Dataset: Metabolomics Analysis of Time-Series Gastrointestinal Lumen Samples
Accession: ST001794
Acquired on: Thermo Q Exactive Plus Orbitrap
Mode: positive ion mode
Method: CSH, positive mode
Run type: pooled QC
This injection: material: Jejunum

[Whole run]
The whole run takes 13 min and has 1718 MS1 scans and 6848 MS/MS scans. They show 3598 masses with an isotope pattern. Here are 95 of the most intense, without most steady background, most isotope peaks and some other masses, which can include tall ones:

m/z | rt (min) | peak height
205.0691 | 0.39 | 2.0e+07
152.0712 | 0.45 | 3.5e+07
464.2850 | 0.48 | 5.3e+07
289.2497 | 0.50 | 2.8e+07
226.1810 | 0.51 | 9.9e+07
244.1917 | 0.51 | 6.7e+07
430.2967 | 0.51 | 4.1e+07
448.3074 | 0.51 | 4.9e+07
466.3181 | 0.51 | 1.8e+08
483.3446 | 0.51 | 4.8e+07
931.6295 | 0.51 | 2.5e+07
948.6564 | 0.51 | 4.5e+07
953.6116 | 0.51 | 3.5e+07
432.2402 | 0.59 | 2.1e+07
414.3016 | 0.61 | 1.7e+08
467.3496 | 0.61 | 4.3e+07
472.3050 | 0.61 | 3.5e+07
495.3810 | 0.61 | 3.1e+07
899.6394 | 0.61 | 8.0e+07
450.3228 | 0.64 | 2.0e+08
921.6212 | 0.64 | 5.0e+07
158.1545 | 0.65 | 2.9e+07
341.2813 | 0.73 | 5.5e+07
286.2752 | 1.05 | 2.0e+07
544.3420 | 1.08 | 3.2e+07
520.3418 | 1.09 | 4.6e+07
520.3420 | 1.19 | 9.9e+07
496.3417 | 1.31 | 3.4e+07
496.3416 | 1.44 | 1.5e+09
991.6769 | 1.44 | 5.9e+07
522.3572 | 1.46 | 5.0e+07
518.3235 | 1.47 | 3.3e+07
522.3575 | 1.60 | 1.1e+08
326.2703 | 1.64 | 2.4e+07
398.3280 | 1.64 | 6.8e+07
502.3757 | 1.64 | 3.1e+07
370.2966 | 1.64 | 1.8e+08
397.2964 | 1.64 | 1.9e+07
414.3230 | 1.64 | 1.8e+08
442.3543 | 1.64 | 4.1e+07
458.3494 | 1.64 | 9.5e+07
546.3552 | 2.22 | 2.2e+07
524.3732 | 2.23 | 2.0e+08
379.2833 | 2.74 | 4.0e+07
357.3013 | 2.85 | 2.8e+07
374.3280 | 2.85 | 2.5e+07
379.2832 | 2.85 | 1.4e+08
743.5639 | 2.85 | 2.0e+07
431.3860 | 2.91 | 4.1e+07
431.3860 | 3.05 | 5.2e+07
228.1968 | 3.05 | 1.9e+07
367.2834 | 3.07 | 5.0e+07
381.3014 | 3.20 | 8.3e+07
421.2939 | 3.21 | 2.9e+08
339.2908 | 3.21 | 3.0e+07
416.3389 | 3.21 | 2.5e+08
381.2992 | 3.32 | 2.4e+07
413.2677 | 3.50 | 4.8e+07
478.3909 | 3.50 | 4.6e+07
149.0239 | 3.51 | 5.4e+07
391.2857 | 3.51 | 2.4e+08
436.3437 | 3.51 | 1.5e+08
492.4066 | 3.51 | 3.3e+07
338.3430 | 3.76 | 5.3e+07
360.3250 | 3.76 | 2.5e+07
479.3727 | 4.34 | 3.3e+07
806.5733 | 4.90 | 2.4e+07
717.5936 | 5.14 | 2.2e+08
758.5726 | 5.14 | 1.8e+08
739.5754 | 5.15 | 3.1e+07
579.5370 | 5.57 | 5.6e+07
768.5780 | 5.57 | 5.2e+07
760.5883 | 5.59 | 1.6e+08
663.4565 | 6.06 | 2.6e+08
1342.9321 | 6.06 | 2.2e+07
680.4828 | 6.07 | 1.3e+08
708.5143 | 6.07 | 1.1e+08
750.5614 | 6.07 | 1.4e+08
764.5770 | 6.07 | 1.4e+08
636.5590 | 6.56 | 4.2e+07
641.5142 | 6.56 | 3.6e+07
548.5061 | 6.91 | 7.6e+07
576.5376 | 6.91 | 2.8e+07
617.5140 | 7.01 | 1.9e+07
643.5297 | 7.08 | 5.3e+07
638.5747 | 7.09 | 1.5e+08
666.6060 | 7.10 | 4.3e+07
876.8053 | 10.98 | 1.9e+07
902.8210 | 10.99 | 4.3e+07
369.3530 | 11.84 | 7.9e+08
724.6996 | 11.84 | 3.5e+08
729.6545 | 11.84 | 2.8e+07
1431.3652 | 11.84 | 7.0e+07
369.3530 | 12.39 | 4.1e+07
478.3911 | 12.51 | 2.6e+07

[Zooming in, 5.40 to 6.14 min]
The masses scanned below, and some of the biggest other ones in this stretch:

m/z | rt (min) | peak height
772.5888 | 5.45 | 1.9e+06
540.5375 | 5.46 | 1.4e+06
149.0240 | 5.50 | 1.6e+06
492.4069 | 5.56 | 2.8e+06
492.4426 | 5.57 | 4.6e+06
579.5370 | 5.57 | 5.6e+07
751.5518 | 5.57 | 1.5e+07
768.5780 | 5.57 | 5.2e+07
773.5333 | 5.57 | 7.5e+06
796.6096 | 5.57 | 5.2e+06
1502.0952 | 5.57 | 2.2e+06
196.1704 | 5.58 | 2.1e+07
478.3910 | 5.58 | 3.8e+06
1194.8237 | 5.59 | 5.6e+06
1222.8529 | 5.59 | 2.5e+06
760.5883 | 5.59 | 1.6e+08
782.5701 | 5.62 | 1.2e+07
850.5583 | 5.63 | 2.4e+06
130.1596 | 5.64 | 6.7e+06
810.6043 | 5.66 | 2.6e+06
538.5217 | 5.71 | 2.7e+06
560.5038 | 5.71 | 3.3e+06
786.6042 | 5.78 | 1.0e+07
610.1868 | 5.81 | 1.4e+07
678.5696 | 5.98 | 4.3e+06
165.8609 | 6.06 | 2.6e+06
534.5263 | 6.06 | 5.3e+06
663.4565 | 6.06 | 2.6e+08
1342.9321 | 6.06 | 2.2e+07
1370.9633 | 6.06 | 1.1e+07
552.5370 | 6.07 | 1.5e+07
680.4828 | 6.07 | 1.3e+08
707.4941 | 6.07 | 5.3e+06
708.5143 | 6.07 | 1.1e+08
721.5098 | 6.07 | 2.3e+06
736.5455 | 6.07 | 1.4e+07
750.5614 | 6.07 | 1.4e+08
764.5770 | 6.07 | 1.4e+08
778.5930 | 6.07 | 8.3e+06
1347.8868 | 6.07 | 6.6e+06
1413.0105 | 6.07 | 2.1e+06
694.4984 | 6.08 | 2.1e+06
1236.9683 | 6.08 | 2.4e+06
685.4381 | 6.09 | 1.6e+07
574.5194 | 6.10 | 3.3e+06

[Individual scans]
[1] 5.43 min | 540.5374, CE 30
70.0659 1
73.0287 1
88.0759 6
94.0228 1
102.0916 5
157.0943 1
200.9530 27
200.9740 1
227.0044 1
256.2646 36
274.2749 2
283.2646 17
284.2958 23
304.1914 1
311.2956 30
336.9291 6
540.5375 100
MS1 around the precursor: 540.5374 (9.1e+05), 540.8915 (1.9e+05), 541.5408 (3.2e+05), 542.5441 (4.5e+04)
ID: The ion is C34H70NO3+. Estimated probability 0.99.
Assigned peaks: 88.0759: C4H10NO+; 102.0916: C5H12NO+; 256.2646: C16H34NO+; 274.2749: C16H36NO2+; 283.2646: C18H35O2+; 284.2958: C18H38NO+; 311.2956: C20H39O2+; 540.5375: precursor

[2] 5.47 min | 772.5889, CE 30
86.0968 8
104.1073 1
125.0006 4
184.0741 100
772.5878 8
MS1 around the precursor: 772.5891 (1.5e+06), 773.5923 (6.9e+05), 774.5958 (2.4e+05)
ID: Likely formula C43H82NO8P ([M+H]+, ion C43H83NO8P+). Estimated probability 0.99.
Assigned peaks: 86.0968: C5H12N+; 184.0741: C5H15NO4P+; 772.5878: precursor

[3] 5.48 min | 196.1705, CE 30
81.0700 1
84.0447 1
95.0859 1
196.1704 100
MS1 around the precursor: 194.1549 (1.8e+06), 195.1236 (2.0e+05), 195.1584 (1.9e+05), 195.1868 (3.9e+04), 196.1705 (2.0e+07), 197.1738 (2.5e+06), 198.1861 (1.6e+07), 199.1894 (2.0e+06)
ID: The ion is C12H22NO+. Estimated probability 1.00.
Assigned peaks: 81.0700: C6H9+ loss of C6H13NO; 84.0447: C4H6NO+ loss of C8H16; 95.0859: C7H11+ loss of C5H11NO; 196.1704: precursor

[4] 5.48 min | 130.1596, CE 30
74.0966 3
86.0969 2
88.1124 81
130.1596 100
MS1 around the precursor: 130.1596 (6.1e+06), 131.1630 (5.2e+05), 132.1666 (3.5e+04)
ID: The ion is C8H20N+. Estimated probability 1.00. Likely class: Organonitrogen compounds.
Assigned peaks: 88.1124: C5H14N+ loss of C3H6; 130.1596: precursor

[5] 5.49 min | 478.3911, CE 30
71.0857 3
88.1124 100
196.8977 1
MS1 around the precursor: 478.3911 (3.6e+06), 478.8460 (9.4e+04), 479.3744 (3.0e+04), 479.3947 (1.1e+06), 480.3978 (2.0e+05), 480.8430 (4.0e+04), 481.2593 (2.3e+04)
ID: The ion is C29H52NO4+. Estimated probability 0.92. Likely class: Steroids and steroid derivatives.
Assigned peaks: 88.1124: C5H14N+

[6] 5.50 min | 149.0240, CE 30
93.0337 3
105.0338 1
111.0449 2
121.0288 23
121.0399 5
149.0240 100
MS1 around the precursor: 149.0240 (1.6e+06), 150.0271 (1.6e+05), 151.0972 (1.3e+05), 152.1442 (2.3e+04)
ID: The ion is C8H5O3+. May be an in-source fragment. Estimated probability 1.00.
Assigned peaks: 93.0337: C6H5O+ loss of C2O2; 105.0338: C7H5O+ loss of CO2; 121.0288: C7H5O2+ loss of CO; 149.0240: precursor

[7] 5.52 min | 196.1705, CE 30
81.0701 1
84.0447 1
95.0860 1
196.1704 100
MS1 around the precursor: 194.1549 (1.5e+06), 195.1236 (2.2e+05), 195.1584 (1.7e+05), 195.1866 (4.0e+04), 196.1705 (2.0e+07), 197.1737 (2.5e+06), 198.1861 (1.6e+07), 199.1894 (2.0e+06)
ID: The ion is C12H22NO+. Estimated probability 1.00.
Assigned peaks: 81.0701: C6H9+ loss of C6H13NO; 84.0447: C4H6NO+ loss of C8H16; 95.0860: C7H11+ loss of C5H11NO; 196.1704: precursor

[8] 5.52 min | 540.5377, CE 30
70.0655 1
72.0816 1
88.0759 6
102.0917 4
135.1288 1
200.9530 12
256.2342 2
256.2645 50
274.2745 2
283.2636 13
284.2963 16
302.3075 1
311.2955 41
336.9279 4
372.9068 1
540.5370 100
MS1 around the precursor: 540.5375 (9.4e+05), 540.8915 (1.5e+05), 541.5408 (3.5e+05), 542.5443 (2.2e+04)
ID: The ion is C34H70NO3+. Estimated probability 0.99.
Assigned peaks: 88.0759: C4H10NO+; 102.0917: C5H12NO+; 256.2645: C16H34NO+; 283.2636: C18H35O2+; 284.2963: C18H38NO+; 311.2955: C20H39O2+; 540.5370: precursor

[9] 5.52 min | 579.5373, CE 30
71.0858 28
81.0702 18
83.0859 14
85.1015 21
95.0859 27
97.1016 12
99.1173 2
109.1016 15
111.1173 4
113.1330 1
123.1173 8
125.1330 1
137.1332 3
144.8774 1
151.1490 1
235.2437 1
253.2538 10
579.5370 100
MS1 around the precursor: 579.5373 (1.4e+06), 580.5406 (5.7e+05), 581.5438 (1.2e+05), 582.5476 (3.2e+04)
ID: The ion is C37H71O4+. Estimated probability 0.99.
Assigned peaks: 71.0858: C5H11+; 81.0702: C6H9+; 83.0859: C6H11+; 85.1015: C6H13+; 95.0859: C7H11+; 97.1016: C7H13+; 99.1173: C7H15+; 109.1016: C8H13+; 111.1173: C8H15+; 123.1173: C9H15+; 137.1332: C10H17+; 151.1490: C11H19+; 235.2437: C17H31+; 253.2538: C17H33O+; 579.5370: precursor

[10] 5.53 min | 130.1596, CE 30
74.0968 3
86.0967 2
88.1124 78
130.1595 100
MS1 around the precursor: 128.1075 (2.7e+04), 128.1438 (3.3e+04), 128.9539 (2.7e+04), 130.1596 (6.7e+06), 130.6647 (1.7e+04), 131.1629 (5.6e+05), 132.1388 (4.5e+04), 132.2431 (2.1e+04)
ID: The ion is C8H20N+. Estimated probability 1.00. Likely class: Organonitrogen compounds.
Assigned peaks: 74.0968: C4H12N+ loss of C4H8; 88.1124: C5H14N+ loss of C3H6; 130.1595: precursor

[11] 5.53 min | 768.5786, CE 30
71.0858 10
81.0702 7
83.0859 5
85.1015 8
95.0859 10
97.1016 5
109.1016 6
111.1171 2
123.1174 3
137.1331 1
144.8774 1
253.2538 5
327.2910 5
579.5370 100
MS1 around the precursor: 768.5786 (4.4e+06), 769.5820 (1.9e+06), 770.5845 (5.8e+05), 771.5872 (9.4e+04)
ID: Level 3: PG 34:0 | C40H79O10P | [M+NH4]+.
Assigned peaks: 71.0858: C5H11+; 81.0702: C6H9+; 83.0859: C6H11+; 85.1015: C6H13+; 95.0859: C7H11+; 97.1016: C7H13+; 109.1016: C8H13+; 253.2538: C17H33O+; 327.2910: C20H39O3+; 579.5370: C37H71O4+

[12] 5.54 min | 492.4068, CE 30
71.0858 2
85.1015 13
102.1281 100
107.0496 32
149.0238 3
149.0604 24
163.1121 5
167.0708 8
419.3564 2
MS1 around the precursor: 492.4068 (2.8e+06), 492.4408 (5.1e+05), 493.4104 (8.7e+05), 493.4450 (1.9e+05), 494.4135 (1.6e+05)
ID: Best ion formula, uncertain: C30H54NO4+. Estimated probability 0.73.
Assigned peaks: 85.1015: C6H13+; 102.1281: C6H16N+; 107.0496: C7H7O+; 149.0604: C9H9O2+; 163.1121: C11H15O+; 167.0708: C9H11O3+

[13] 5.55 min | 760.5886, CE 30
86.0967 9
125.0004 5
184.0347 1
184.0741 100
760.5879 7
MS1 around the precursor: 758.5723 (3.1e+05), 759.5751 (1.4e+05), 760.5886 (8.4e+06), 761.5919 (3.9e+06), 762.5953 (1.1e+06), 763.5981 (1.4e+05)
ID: Likely formula C42H82NO8P ([M+H]+, ion C42H83NO8P+). Estimated probability 0.94. Likely class: Glycerophospholipids.
Assigned peaks: 86.0967: C5H12N+; 125.0004: C2H6O4P+; 184.0741: C5H15NO4P+; 760.5879: precursor

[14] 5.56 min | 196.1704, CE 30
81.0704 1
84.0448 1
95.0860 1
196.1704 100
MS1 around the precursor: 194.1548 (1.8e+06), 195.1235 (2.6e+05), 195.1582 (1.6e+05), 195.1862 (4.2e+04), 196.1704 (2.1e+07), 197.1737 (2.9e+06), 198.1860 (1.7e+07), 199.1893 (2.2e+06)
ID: The ion is C12H22NO+. Estimated probability 1.00.
Assigned peaks: 81.0704: C6H9+ loss of C6H13NO; 84.0448: C4H6NO+ loss of C8H16; 95.0860: C7H11+ loss of C5H11NO; 196.1704: precursor

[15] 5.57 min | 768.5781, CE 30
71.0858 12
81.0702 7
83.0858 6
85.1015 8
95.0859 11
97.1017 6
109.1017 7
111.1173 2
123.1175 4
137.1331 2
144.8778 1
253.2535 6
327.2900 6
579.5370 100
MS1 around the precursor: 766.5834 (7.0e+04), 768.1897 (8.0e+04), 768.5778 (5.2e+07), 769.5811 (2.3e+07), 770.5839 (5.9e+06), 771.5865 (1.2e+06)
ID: Fragments are those of a phosphatidylglycerol (or its isomer BMP). Mass fits PG 34:0, C40H79O10P, as [M+NH4]+.
Assigned peaks: 71.0858: C5H11+; 81.0702: C6H9+; 83.0858: C6H11+; 85.1015: C6H13+; 95.0859: C7H11+; 97.1017: C7H13+; 109.1017: C8H13+; 123.1175: C9H15+; 253.2535: C17H33O+; 327.2900: C20H39O3+; 579.5370: C37H71O4+

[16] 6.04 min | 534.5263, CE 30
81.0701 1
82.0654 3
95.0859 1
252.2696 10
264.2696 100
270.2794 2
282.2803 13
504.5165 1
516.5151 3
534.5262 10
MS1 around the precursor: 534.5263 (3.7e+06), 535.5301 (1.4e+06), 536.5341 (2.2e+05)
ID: Cer 18:1;O2/17:0, C35H69NO3, [M+H-H2O]+; ceramide by its class-specific fragments.
Assigned peaks: 252.2696: C17H34N+; 264.2696: C18H34N+; 282.2803: C18H36NO+; 534.5262: precursor

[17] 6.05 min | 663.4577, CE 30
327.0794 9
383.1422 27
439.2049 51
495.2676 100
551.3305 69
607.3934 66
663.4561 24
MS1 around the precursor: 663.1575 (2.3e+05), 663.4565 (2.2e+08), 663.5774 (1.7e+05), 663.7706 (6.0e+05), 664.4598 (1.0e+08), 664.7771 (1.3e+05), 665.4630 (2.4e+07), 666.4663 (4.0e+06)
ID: [M+H]+ of Tris(2,4-di-tert-butylphenyl)phosphate (C42H63O4P); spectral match. CC(C)(C)c1ccc(OP(=O)(Oc2ccc(C(C)(C)C)cc2C(C)(C)C)Oc2ccc(C(C)(C)C)cc2C(C)(C)C)c(C(C)(C)C)c1 Stereochemistry is not determined. Belongs to Organic acids and derivatives > Organic phosphoric acids and derivatives.
Assigned peaks: 383.1422: C22H24O4P+; 439.2049: C26H32O4P+; 495.2676: C30H40O4P+ loss of C12H24; 551.3305: C34H48O4P+ loss of C8H16; 607.3934: C38H56O4P+ loss of C4H8; 663.4561: precursor

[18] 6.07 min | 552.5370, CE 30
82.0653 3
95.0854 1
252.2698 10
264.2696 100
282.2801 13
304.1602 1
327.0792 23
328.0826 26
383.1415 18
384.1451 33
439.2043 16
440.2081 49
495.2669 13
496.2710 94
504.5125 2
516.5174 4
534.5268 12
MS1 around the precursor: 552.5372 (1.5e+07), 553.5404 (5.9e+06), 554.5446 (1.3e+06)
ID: Elutes with scan 16, and the two masses fit one molecule, C35H69NO3, as [M+H-H2O]+ there and [M+H]+ here. The fragments point to ceramide: Cer 18:1;O2/17:0, C35H69NO3, [M+H]+. Double-bond positions are not determined.
Assigned peaks: 252.2698: C17H34N+; 264.2696: C18H34N+; 282.2801: C18H36NO+; 534.5268: C35H68NO2+ loss of H2O

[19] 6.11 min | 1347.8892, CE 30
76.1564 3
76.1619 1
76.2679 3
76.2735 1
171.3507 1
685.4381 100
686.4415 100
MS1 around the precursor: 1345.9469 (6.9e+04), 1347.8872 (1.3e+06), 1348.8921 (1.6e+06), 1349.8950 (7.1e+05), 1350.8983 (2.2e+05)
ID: Comes out with scan 17, and together they fit one molecule, C42H63O4P, as [M+H]+ there and [2M+Na]+ here. The ion is then C84H126NaO8P2+.

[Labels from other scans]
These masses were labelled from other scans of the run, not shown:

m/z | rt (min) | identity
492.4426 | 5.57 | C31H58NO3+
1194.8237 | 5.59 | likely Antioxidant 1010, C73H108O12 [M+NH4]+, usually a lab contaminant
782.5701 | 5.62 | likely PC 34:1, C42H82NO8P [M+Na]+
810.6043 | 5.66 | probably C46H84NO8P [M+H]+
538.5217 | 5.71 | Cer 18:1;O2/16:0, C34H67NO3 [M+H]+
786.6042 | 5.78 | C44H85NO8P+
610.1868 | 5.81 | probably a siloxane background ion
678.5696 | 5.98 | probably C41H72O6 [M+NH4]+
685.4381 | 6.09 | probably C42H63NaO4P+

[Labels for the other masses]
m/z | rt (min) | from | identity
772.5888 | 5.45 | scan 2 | probably C43H82NO8P [M+H]+
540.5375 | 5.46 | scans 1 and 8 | C34H70NO3+
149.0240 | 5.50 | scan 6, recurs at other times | C8H5O3+ (perhaps background, or a peak's tail)
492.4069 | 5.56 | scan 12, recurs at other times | tentatively C30H54NO4+ (perhaps background, or a peak's tail)
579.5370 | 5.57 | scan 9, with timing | C37H71O4+, probably an in-source fragment of the molecule that gives 768.5780 (PG 34:0 or its isomer BMP)
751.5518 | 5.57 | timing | probably [M+H]+ of the molecule that gives 768.5780 (PG 34:0 or its isomer BMP)
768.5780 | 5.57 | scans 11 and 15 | PG 34:0 or its isomer BMP, C40H79O10P [M+NH4]+
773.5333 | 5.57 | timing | probably [M+Na]+ of the molecule that gives 768.5780 (PG 34:0 or its isomer BMP)
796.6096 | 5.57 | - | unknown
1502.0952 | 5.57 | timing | probably [2M+H]+ of the molecule that gives 768.5780 (PG 34:0 or its isomer BMP)
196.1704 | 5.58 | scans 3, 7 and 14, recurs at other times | C12H22NO+ (perhaps background, or a peak's tail)
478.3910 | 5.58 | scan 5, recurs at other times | C29H52NO4+ (perhaps background, or a peak's tail)
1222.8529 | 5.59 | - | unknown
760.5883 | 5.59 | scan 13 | probably C42H82NO8P [M+H]+
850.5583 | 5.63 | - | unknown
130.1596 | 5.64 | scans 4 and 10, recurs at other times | C8H20N+ (perhaps background, or a peak's tail)
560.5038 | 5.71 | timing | probably [M+Na]+ of the molecule that gives 538.5217 (Cer 18:1;O2/16:0)
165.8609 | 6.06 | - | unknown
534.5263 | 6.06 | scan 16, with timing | probably [M+H-H2O]+ of the molecule that gives 552.5370 (Cer 18:1;O2/17:0)
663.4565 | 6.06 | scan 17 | putatively Tris(2,4-di-tert-butylphenyl)phosphate, C42H63O4P [M+H]+, usually a lab contaminant
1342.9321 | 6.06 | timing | probably [2M+NH4]+ of the molecule that gives 663.4565 (putatively Tris(2,4-di-tert-butylphenyl)phosphate), usually a lab contaminant
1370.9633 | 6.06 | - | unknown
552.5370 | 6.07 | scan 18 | Cer 18:1;O2/17:0, C35H69NO3 [M+H]+
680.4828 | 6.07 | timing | probably [M+NH4]+ of the molecule that gives 663.4565 (putatively Tris(2,4-di-tert-butylphenyl)phosphate), usually a lab contaminant
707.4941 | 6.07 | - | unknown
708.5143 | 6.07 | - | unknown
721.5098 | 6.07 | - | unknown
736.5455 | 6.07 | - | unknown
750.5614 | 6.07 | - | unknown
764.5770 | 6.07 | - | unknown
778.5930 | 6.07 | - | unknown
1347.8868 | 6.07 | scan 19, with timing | probably [2M+Na]+ of the molecule that gives 663.4565 (putatively Tris(2,4-di-tert-butylphenyl)phosphate), usually a lab contaminant
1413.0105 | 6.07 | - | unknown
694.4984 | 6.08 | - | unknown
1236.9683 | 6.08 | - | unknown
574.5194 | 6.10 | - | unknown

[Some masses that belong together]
- At 5.57 min, 5 masses probably come from one molecule, PG 34:0 or its isomer BMP (C40H79O10P): 768.5780 [M+NH4]+, 751.5518 [M+H]+, 773.5333 [M+Na]+, 1502.0952 [2M+H]+ and 579.5370 fragment.
- At 5.71 min, 2 masses probably come from one molecule, Cer 18:1;O2/16:0 (C34H67NO3): 538.5217 [M+H]+ and 560.5038 [M+Na]+.
- At 6.06 min, 4 masses probably come from one molecule, putatively Tris(2,4-di-tert-butylphenyl)phosphate (C42H63O4P), usually a lab contaminant: 663.4565 [M+H]+, 680.4828 [M+NH4]+, 1347.8868 [2M+Na]+ and 1342.9321 [2M+NH4]+.
- At 6.07 min, 2 masses probably come from one molecule, Cer 18:1;O2/17:0 (C35H69NO3): 552.5370 [M+H]+ and 534.5263 [M+H-H2O]+.